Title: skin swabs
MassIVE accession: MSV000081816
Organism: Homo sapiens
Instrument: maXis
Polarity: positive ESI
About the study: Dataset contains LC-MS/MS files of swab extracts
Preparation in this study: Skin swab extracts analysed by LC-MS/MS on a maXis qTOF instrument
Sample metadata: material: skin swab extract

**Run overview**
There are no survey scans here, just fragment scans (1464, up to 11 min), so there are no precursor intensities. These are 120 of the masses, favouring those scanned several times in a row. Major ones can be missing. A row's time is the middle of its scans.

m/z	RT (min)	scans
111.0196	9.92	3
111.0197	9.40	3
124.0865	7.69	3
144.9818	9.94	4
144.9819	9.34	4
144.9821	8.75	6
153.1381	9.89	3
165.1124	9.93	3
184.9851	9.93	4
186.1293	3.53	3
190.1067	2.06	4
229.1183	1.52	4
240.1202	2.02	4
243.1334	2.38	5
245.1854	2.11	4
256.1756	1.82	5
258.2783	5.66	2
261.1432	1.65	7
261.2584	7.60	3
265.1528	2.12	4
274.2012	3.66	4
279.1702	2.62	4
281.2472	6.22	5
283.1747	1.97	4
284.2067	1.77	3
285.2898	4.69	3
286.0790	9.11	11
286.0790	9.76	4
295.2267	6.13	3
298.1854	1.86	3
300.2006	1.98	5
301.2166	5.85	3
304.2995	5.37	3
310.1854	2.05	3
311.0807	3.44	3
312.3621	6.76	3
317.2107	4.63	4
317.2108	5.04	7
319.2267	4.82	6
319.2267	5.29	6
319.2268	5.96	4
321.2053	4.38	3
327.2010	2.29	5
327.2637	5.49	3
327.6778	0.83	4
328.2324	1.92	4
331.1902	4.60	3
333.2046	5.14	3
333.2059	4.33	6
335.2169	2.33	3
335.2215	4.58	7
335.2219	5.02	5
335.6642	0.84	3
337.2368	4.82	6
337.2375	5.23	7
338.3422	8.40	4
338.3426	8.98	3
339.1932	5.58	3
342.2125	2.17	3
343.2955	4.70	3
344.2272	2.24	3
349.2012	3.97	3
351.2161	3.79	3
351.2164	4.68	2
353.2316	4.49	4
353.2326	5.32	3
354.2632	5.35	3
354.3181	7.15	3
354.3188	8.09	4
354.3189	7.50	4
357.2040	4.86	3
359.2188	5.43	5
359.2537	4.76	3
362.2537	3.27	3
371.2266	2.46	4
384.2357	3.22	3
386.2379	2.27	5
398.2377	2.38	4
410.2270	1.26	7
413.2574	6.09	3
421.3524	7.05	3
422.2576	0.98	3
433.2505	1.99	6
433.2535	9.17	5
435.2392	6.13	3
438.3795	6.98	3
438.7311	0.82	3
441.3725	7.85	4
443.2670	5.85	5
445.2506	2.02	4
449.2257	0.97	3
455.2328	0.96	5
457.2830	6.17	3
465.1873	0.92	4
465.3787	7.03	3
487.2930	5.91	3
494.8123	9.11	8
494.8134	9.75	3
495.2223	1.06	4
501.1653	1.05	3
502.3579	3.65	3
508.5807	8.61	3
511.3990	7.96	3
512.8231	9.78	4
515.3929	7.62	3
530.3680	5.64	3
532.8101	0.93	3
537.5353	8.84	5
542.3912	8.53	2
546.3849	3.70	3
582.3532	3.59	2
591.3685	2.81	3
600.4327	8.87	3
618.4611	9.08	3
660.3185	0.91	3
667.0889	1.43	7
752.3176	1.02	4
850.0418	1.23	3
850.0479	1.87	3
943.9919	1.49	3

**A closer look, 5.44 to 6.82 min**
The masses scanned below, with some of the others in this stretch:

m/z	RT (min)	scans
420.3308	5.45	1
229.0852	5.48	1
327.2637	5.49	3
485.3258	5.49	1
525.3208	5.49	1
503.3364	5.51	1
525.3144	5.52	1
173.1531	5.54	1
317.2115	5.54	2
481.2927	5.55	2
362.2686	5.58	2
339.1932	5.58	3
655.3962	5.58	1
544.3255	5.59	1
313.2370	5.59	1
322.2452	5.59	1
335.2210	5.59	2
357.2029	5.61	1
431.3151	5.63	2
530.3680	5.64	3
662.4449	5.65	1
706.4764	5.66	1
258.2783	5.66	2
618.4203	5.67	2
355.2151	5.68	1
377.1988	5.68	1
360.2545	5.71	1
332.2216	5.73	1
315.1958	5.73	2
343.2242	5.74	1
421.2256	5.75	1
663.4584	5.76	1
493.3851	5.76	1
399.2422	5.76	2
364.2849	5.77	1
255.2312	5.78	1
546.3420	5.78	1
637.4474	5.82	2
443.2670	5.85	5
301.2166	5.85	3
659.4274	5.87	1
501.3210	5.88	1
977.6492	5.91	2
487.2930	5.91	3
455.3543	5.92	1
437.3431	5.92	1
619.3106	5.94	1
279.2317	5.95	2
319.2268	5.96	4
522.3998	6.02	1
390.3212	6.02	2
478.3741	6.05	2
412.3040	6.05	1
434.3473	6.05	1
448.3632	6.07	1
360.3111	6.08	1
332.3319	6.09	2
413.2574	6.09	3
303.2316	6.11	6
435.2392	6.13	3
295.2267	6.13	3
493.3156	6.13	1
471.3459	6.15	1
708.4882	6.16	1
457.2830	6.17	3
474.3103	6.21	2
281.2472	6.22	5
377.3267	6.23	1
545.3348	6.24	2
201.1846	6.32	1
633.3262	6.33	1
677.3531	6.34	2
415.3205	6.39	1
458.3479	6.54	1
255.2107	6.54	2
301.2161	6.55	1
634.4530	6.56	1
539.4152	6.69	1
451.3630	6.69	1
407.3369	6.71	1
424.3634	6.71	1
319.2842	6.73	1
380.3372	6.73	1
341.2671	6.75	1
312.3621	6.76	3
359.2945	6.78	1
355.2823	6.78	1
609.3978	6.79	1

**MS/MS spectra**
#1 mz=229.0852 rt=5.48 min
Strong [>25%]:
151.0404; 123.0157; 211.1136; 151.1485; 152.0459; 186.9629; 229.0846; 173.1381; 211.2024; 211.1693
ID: Tentative composition C14H13O3+.

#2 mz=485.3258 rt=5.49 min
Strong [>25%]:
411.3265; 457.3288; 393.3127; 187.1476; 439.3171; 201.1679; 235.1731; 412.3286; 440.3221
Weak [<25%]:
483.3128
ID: Composition C30H45O5+; not identified further.
Peaks:
  187.1476 = C14H19+
  393.3127 = C28H41O+ (loss of C2H4O4)
  411.3265 = C28H43O2+ (loss of C2H2O3)
  439.3171 = C29H43O3+ (loss of CH2O2)
  457.3288 = C29H45O4+ (loss of CO)

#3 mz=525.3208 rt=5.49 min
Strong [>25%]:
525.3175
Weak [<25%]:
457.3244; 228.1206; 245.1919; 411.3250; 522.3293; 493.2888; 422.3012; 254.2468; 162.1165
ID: Tentative composition C30H46NaO6+. Another ion of the same compound would help confirm this.

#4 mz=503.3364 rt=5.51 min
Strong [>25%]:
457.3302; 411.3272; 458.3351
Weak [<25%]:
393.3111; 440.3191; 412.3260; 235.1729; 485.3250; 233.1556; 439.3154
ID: Composition C30H47O6+; not identified further.
Peaks:
  233.1556 = C15H21O2+
  393.3111 = C28H41O+
  411.3272 = C28H43O2+ (loss of C2H4O4)
  439.3154 = C29H43O3+ (loss of CH2O2 + H2O)
  457.3302 = C29H45O4+ (loss of CH2O2)
  485.3250 = C30H45O5+ (loss of H2O)

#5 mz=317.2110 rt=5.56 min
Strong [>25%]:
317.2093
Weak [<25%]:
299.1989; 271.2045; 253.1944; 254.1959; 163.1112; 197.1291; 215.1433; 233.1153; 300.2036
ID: Composition C20H29O3+; not identified further. Class: Prenol lipids.
Peaks:
  163.1112 = C11H15O+
  215.1433 = C15H19O+
  233.1153 = C14H17O3+ (loss of C6H12)
  253.1944 = C19H25+ (loss of CH2O2 + H2O)
  271.2045 = C19H27O+ (loss of CH2O2)
  299.1989 = C20H27O2+ (loss of H2O)
  317.2093 = C20H29O3+ (precursor)

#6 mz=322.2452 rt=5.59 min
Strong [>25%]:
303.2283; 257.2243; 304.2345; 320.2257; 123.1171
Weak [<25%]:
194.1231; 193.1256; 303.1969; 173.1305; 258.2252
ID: Tentative composition C20H33O3+. The selected precursor is its M+1 isotope peak.

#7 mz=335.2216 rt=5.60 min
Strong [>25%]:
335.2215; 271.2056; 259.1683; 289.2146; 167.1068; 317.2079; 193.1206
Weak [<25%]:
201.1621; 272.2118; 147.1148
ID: Composition C20H31O4+; not identified further.
Peaks:
  147.1148 = C11H15+
  167.1068 = C10H15O2+
  193.1206 = C12H17O2+
  201.1621 = C15H21+
  259.1683 = C17H23O2+ (loss of C3H8O2)
  271.2056 = C19H27O+ (loss of CH2O2 + H2O)
  289.2146 = C19H29O2+ (loss of CH2O2)
  317.2079 = C20H29O3+ (loss of H2O)
  335.2215 = C20H31O4+ (precursor)

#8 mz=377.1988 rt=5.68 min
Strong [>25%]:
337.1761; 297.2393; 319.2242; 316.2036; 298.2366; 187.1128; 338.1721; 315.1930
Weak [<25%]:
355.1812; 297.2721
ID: Tentative composition C16H34NaO6S+. This scan alone may not settle the call.

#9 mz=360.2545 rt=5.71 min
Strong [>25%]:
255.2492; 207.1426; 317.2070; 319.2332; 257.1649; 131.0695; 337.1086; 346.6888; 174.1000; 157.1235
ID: Composition C22H34NO3+; not identified further. Another ion of the same compound would help confirm this. Much of the strong signal is not assigned to this ion.

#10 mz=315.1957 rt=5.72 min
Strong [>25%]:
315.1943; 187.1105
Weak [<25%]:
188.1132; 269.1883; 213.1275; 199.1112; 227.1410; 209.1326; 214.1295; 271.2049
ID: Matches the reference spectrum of 1,4a-dimethyl-9-oxo-7-propan-2-yl-3,4,10,10a-tetrahydro-2H-phenanthrene-1-carboxylic acid. Formula C20H26O3, ion [M+H]+, structure CC(C)c1ccc2c(c1)C(=O)CC1C(C)(C(=O)O)CCCC21C.
Peaks:
  187.1105 = C13H15O+
  199.1112 = C14H15O+
  209.1326 = C16H17+
  213.1275 = C15H17O+
  227.1410 = C16H19O+ (loss of C4H8O2)
  269.1883 = C19H25O+ (loss of CH2O2)
  271.2049 = C19H27O+ (loss of CO2)
  315.1943 = C20H27O3+ (precursor)

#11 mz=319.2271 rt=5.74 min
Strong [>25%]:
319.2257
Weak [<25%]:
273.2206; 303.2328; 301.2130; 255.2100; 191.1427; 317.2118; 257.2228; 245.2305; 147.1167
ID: Composition C20H31O3+; not identified further.
Peaks:
  147.1167 = C11H15+
  191.1427 = C13H19O+
  255.2100 = C19H27+ (loss of CH2O2 + H2O)
  273.2206 = C19H29O+ (loss of CH2O2)
  301.2130 = C20H29O2+ (loss of H2O)
  319.2257 = C20H31O3+ (precursor)

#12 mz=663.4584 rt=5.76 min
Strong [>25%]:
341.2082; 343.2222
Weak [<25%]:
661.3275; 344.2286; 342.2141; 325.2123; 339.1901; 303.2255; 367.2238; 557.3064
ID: Composition C40H64NaO6+; not identified further.
Peaks:
  303.2255 = C18H32NaO2+
  339.1901 = C20H28NaO3+

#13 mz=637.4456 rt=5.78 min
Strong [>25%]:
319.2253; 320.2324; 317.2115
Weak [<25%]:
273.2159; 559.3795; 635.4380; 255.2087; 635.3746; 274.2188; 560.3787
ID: Composition C40H61O6+; not identified further.
Peaks:
  255.2087 = C19H27+
  317.2115 = C20H29O3+
  319.2253 = C20H31O3+
  559.3795 = C37H51O4+

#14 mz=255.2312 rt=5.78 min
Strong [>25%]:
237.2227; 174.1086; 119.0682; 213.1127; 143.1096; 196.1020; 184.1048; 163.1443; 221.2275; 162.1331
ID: Likely formula C16H30O2 ([M+H]+, ion C16H31O2+). Much of the strong signal is not assigned to this ion.

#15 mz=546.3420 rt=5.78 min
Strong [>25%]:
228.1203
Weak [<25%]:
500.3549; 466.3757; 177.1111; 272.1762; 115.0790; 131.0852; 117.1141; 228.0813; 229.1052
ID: Precursor loses HPO3 to 466.3757. Small ions: 117.1141 C4H13N4+.

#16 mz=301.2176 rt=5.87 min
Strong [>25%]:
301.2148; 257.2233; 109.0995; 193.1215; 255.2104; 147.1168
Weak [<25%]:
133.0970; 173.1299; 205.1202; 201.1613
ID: Composition C20H29O2+; not identified further.
Peaks:
  109.0995 = C8H13+
  147.1168 = C11H15+
  193.1215 = C12H17O2+
  201.1613 = C15H21+
  205.1202 = C13H17O2+ (loss of C7H12)
  255.2104 = C19H27+ (loss of CH2O2)
  257.2233 = C19H29+ (loss of CO2)
  301.2148 = C20H29O2+ (precursor)

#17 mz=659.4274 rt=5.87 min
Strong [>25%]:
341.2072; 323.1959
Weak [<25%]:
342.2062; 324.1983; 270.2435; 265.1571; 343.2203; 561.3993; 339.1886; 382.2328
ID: Tentative composition C40H60NaO6+. Another ion of the same compound would help confirm this.
Peaks:
  323.1959 = C20H28NaO2+
  339.1886 = C20H28NaO3+
  343.2203 = C20H32NaO3+

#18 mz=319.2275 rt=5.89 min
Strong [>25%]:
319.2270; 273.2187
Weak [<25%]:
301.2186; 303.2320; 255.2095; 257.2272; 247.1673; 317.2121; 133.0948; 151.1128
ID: Composition C20H31O3+; not identified further.
Peaks:
  151.1128 = C10H15O+
  247.1673 = C16H23O2+ (loss of C4H8O)
  255.2095 = C19H27+ (loss of CH2O2 + H2O)
  257.2272 = C19H29+ (loss of CH2O3)
  273.2187 = C19H29O+ (loss of CH2O2)
  301.2186 = C20H29O2+ (loss of H2O)
  319.2270 = C20H31O3+ (precursor)

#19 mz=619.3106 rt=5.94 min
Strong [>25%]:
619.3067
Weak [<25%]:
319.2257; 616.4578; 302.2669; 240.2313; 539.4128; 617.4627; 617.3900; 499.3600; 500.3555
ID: No confident match or formula.

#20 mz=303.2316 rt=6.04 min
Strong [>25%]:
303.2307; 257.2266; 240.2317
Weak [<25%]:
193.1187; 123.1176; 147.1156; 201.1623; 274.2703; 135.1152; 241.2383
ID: Composition C20H31O2+; not identified further.
Peaks:
  123.1176 = C9H15+
  135.1152 = C10H15+
  147.1156 = C11H15+
  201.1623 = C15H21+
  257.2266 = C19H29+ (loss of CH2O2)
  303.2307 = C20H31O2+ (precursor)

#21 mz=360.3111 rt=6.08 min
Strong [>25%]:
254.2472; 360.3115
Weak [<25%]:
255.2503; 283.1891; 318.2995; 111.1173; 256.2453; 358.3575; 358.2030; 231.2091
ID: Likely formula C20H41NO4 ([M+H]+, ion C20H42NO4+).
Peaks:
  254.2472 = C16H32NO+
  360.3115 = C20H42NO4+ (precursor)
Candidates for C20H41NO4 [M+H]+, with the chance of each:
  CCCCCCCCCCCCN(CCOCCOCCO)C(C)=O (in silico), p=14%
  something else, p=86%

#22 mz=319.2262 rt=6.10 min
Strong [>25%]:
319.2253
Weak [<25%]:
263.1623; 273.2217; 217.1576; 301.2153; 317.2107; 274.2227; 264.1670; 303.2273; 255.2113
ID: Likely formula C20H30O3 ([M+H]+, ion C20H31O3+).
Peaks:
  217.1576 = C15H21O+
  255.2113 = C19H27+ (loss of CH2O2 + H2O)
  263.1623 = C16H23O3+ (loss of C4H8)
  273.2217 = C19H29O+ (loss of CH2O2)
  301.2153 = C20H29O2+ (loss of H2O)
  319.2253 = C20H31O3+ (precursor)

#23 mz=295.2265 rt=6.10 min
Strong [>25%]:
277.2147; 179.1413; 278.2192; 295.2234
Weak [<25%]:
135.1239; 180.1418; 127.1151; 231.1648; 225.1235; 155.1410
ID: Likely formula C18H30O3 ([M+H]+, ion C18H31O3+).
Peaks:
  155.1410 = C10H19O+
  179.1413 = C12H19O+
  277.2147 = C18H29O2+ (loss of H2O)
  295.2234 = C18H31O3+ (precursor)

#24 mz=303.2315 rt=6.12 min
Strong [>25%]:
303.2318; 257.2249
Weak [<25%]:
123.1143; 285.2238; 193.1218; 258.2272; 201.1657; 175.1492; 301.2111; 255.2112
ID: Composition C20H31O2+; not identified further. Class: Prenol lipids.
Peaks:
  175.1492 = C13H19+
  193.1218 = C12H17O2+
  201.1657 = C15H21+
  255.2112 = C19H27+ (loss of CH4O2)
  257.2249 = C19H29+ (loss of CH2O2)
  285.2238 = C20H29O+ (loss of H2O)
  303.2318 = C20H31O2+ (precursor)

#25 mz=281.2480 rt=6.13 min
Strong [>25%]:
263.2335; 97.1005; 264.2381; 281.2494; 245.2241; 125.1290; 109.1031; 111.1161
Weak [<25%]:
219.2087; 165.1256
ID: Composition C18H33O2+; not identified further.
Peaks:
  97.1005 = C7H13+
  111.1161 = C8H15+
  165.1256 = C11H17O+
  219.2087 = C16H27+ (loss of C2H6O2)
  245.2241 = C18H29+ (loss of 2 H2O)
  263.2335 = C18H31O+ (loss of H2O)
  281.2494 = C18H33O2+ (precursor)

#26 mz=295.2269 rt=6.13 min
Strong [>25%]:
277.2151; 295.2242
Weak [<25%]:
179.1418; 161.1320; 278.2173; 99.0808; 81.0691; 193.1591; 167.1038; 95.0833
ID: Likely formula C18H30O3 ([M+H]+, ion C18H31O3+).
Peaks:
  81.0691 = C6H9+
  99.0808 = C6H11O+
  161.1320 = C12H17+
  179.1418 = C12H19O+
  193.1591 = C13H21O+
  277.2151 = C18H29O2+ (loss of H2O)
  295.2242 = C18H31O3+ (precursor)

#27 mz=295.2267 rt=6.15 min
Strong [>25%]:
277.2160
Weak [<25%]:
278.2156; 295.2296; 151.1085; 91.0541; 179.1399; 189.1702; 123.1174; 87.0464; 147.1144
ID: Composition C18H31O3+; not identified further.
Peaks:
  91.0541 = C7H7+
  123.1174 = C9H15+
  277.2160 = C18H29O2+ (loss of H2O)
  295.2296 = C18H31O3+ (precursor)

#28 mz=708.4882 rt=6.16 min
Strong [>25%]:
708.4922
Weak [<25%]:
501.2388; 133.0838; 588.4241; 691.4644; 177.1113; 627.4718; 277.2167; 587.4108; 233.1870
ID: Tentative composition C36H70NO12+. This spectrum alone may not be enough to confirm it.
Peaks:
  177.1113 = C8H17O4+
  233.1870 = C16H25O+
  277.2167 = C18H29O2+
  587.4108 = C32H59O9+
  588.4241 = C35H58NO6+
  627.4718 = C32H67O11+ (loss of C4H3NO)
  691.4644 = C36H67O12+ (loss of NH3)
  708.4922 = C36H70NO12+ (precursor)

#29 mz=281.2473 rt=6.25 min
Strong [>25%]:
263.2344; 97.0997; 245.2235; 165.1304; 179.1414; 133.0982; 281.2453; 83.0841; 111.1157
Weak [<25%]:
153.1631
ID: Composition C18H33O2+; not identified further.
Peaks:
  83.0841 = C6H11+
  97.0997 = C7H13+
  111.1157 = C8H15+
  153.1631 = C11H21+
  179.1414 = C12H19O+
  245.2235 = C18H29+ (loss of 2 H2O)
  263.2344 = C18H31O+ (loss of H2O)
  281.2453 = C18H33O2+ (precursor)

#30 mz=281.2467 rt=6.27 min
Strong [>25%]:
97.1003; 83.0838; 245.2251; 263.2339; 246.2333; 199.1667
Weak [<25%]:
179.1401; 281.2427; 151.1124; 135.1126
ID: Composition C18H33O2+; not identified further.
Peaks:
  83.0838 = C6H11+
  97.1003 = C7H13+
  151.1124 = C10H15O+
  199.1667 = C12H23O2+ (loss of C6H10)
  245.2251 = C18H29+ (loss of 2 H2O)
  263.2339 = C18H31O+ (loss of H2O)

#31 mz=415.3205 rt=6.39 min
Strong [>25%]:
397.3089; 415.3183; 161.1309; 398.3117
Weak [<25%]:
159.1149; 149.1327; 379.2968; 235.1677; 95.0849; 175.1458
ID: Composition C27H43O3+; not identified further.
Peaks:
  95.0849 = C7H11+
  149.1327 = C11H17+
  159.1149 = C12H15+
  161.1309 = C12H17+
  235.1677 = C15H23O2+
  379.2968 = C27H39O+ (loss of 2 H2O)
  397.3089 = C27H41O2+ (loss of H2O)
  415.3183 = C27H43O3+ (precursor)

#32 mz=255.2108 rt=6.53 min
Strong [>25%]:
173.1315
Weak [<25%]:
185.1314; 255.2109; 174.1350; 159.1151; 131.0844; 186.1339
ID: Composition C19H27+; not identified further. Possibly formed in the source.
Peaks:
  173.1315 = C13H17+ (loss of C6H10)
  185.1314 = C14H17+ (loss of C5H10)
  255.2109 = C19H27+ (precursor)

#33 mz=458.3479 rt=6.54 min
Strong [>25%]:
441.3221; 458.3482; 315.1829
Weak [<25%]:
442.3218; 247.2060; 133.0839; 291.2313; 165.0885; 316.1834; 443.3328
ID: Likely formula C25H44O6 ([M+NH4]+, ion C25H48NO6+).
Peaks:
  247.2060 = C17H27O+
  315.1829 = C16H27O6+
  441.3221 = C25H45O6+ (loss of NH3)
  458.3482 = C25H48NO6+ (precursor)
Candidates for C25H44O6 [M+NH4]+, with the chance of each:
  CCCCCCC(C)(C)c1ccc(OCCOCCOCCOCCOCCO)cc1, p=50%
  CCCCCCCCCc1ccc(OCCOCCOCCOCCOCCO)cc1, p=6%
  CCC(C)CCC(CC)c1ccc(OCCOCCOCCOCCOCCO)cc1, p=4%
  CCCCCC(C)(CC)c1ccc(OCCOCCOCCOCCOCCO)cc1, p=4%
  something else, p=36%

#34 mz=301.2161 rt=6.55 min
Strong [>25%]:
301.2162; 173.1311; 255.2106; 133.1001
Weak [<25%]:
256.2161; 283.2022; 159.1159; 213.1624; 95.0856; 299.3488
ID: Composition C20H29O2+; not identified further.
Peaks:
  95.0856 = C7H11+
  133.1001 = C10H13+
  159.1159 = C12H15+
  173.1311 = C13H17+
  213.1624 = C16H21+ (loss of C4H8O2)
  255.2106 = C19H27+ (loss of CH2O2)
  283.2022 = C20H27O+ (loss of H2O)
  301.2162 = C20H29O2+ (precursor)

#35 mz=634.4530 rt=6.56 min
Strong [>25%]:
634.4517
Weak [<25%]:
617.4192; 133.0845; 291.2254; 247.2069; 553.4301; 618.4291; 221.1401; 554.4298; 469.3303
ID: Composition C33H64NO10+; not identified further.
Peaks:
  133.0845 = C6H13O3+
  247.2069 = C17H27O+
  553.4301 = C29H61O9+ (loss of C4H3NO)
  554.4298 = C28H60NO9+ (loss of C5H4O)
  617.4192 = C33H61O10+ (loss of NH3)
  634.4517 = C33H64NO10+ (precursor)

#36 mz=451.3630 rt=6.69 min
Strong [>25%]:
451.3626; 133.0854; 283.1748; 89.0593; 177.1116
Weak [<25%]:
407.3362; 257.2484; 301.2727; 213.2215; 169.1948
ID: Likely formula C24H50O7 ([M+H]+, ion C24H51O7+). Class: Organooxygen compounds.
Peaks:
  169.1948 = C12H25+
  213.2215 = C14H29O+
  257.2484 = C16H33O2+
  283.1748 = C12H27O7+
  301.2727 = C18H37O3+
  407.3362 = C22H47O6+ (loss of C2H4O)
  451.3626 = C24H51O7+ (precursor)
Candidates for C24H50O7 [M+H]+, with the chance of each:
  Hexaethylene glycol monododecyl ether, CCCCCCCCCCCCOCCOCCOCCOCCOCCOCCO, p=46%
  something else, p=54%

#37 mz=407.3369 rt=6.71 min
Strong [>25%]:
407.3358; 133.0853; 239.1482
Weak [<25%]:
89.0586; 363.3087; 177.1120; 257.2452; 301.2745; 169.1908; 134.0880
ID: Level 3: C22H46O6 | [M+H]+ | Laureth-5 or isomer | C(COCCOCCOCCO)OCCOCCCCCCCCCCCC Branching and double-bond position are not determined by this spectrum.
Peaks:
  239.1482 = C10H23O6+
  407.3358 = C22H47O6+ (precursor)

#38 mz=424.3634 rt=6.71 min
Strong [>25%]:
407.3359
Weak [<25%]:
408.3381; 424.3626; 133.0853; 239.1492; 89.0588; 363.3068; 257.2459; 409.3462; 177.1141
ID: Elutes with scan 37, and the two masses fit one molecule, C22H46O6, as [M+H]+ there and [M+NH4]+ here. Likely Laureth-5, CCCCCCCCCCCCOCCOCCOCCOCCOCCO or a close isomer (C22H46O6, [M+NH4]+).
Peaks:
  239.1492 = C10H23O6+
  363.3068 = C20H43O5+ (loss of C2H7NO)
  407.3359 = C22H47O6+ (loss of NH3)
  424.3626 = C22H50NO6+ (precursor)

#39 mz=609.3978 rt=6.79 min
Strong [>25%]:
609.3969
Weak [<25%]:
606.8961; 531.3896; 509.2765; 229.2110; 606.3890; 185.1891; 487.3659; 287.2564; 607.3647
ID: Unknown.

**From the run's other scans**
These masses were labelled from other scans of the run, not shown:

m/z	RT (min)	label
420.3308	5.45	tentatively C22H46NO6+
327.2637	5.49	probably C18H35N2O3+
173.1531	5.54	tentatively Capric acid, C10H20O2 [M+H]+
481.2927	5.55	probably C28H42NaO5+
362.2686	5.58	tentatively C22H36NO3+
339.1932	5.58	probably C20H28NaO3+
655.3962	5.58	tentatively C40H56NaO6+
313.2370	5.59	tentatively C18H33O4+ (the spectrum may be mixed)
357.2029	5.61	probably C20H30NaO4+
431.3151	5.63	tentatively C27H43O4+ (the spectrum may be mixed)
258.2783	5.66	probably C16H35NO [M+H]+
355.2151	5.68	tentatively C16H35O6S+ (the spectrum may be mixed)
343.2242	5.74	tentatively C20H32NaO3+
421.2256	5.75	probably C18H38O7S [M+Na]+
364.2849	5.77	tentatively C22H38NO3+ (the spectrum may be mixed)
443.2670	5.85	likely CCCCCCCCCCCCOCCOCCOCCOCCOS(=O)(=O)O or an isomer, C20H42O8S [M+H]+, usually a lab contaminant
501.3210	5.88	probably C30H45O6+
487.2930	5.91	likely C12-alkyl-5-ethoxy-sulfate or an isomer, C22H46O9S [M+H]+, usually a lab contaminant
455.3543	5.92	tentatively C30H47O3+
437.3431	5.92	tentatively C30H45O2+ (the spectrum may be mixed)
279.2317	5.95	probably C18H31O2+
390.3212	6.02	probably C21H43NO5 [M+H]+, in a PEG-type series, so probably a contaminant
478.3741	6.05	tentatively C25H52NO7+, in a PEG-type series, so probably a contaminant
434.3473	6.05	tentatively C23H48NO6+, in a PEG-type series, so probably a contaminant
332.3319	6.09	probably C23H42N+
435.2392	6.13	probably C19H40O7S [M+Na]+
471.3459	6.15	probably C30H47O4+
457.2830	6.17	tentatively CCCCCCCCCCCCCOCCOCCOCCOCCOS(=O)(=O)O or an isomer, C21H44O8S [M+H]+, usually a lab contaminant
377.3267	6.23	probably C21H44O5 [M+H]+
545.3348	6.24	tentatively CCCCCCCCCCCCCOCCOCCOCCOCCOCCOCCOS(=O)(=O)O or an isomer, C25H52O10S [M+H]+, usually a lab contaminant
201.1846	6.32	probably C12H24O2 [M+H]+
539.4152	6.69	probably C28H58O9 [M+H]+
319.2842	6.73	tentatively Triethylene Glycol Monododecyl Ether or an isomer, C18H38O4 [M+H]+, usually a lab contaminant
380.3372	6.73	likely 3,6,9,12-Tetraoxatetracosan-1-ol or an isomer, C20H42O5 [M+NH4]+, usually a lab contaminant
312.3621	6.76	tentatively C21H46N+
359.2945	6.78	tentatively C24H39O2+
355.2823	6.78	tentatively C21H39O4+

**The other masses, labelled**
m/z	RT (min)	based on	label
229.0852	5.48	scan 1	tentatively C14H13O3+
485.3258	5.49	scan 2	C30H45O5+
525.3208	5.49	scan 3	tentatively C30H46NaO6+
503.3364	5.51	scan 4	C30H47O6+
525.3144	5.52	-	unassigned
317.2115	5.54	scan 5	C20H29O3+
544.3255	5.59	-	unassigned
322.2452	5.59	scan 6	perhaps an isotope peak of C20H33O3+
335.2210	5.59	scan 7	C20H31O4+
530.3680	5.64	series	likely a PEG-type polymer or detergent, in a series with steps of C2H4O
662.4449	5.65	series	likely a PEG-type polymer or detergent, in a series with steps of C2H4O
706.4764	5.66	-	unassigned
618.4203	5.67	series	likely a PEG-type polymer or detergent, in a series with steps of C2H4O
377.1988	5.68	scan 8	tentatively C16H34NaO6S+
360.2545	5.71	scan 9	probably C22H34NO3+ (the spectrum may be mixed)
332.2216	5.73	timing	probably [M+NH4]+ of the molecule that gives 315.1958 (C20H26O3)
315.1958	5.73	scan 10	putatively 1,4a-dimethyl-9-oxo-7-propan-2-yl-3,4,10,10a-tetrahydro-2H-phenanthrene-1-carboxylic acid, C20H26O3 [M+H]+
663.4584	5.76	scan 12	C40H64NaO6+
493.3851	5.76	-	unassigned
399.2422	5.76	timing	probably [M+H]+ of the molecule that gives 421.2256 (C18H38O7S)
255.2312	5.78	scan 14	probably C16H30O2 [M+H]+ (the spectrum may be mixed)
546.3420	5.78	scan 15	unassigned
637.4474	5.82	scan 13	C40H61O6+
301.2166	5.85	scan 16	C20H29O2+
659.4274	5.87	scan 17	tentatively C40H60NaO6+
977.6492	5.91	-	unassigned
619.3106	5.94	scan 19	unassigned
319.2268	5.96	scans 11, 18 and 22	probably C20H30O3 [M+H]+
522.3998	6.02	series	likely a PEG-type polymer or detergent, in a series with steps of C2H4O
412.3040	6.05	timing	probably [M+Na]+ of the molecule that gives 390.3212 (C21H43NO5), in a PEG-type series, so probably a contaminant
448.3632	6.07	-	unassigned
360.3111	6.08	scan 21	probably C20H41NO4 [M+H]+
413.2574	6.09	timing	probably [M+H]+ of the molecule that gives 435.2392 (C19H40O7S)
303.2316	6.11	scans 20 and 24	C20H31O2+
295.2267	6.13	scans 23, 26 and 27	probably C18H30O3 [M+H]+
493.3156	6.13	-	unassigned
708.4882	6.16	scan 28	tentatively C36H70NO12+
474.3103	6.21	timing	probably [M+NH4]+ of the molecule that gives 457.2830 (tentatively CCCCCCCCCCCCCOCCOCCOCCOCCOS(=O)(=O)O or an isomer), usually a lab contaminant
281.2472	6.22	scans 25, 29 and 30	C18H33O2+
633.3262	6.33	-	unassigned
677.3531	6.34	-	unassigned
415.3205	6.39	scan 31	C27H43O3+
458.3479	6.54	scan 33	probably C25H44O6 [M+NH4]+
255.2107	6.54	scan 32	C19H27+
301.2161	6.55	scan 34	C20H29O2+
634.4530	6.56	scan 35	C33H64NO10+
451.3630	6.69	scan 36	probably C24H50O7 [M+H]+
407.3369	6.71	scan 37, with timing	probably [M+H]+ of the molecule that gives 424.3634 (likely Laureth-5 or an isomer), usually a lab contaminant
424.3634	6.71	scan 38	likely Laureth-5 or an isomer, C22H46O6 [M+NH4]+, usually a lab contaminant
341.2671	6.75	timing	probably [M+Na]+ of the molecule that gives 319.2842 (tentatively Triethylene Glycol Monododecyl Ether or an isomer), usually a lab contaminant
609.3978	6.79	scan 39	unassigned

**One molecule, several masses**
- At 5.73 min, 2 masses probably come from one molecule, putatively 1,4a-dimethyl-9-oxo-7-propan-2-yl-3,4,10,10a-tetrahydro-2H-phenanthrene-1-carboxylic acid (C20H26O3): 315.1958 [M+H]+ and 332.2216 [M+NH4]+.
- At 5.75 min, 2 masses probably come from one molecule, C18H38O7S: 421.2256 [M+Na]+ and 399.2422 [M+H]+.
- At 6.02 min, 2 masses probably come from one molecule, C21H43NO5, in a PEG-type series, so probably a contaminant: 390.3212 [M+H]+ and 412.3040 [M+Na]+.
- At 6.13 min, 2 masses probably come from one molecule, C19H40O7S: 435.2392 [M+Na]+ and 413.2574 [M+H]+.
- At 6.17 min, 2 masses probably come from one molecule, tentatively CCCCCCCCCCCCCOCCOCCOCCOCCOS(=O)(=O)O or an isomer (C21H44O8S), usually a lab contaminant: 457.2830 [M+H]+ and 474.3103 [M+NH4]+.
- At 6.71 min, 2 masses probably come from one molecule, likely Laureth-5 or an isomer (C22H46O6), usually a lab contaminant: 424.3634 [M+NH4]+ and 407.3369 [M+H]+.
- At 6.73 min, 2 masses probably come from one molecule, tentatively Triethylene Glycol Monododecyl Ether or an isomer (C18H38O4), usually a lab contaminant: 319.2842 [M+H]+ and 341.2671 [M+Na]+.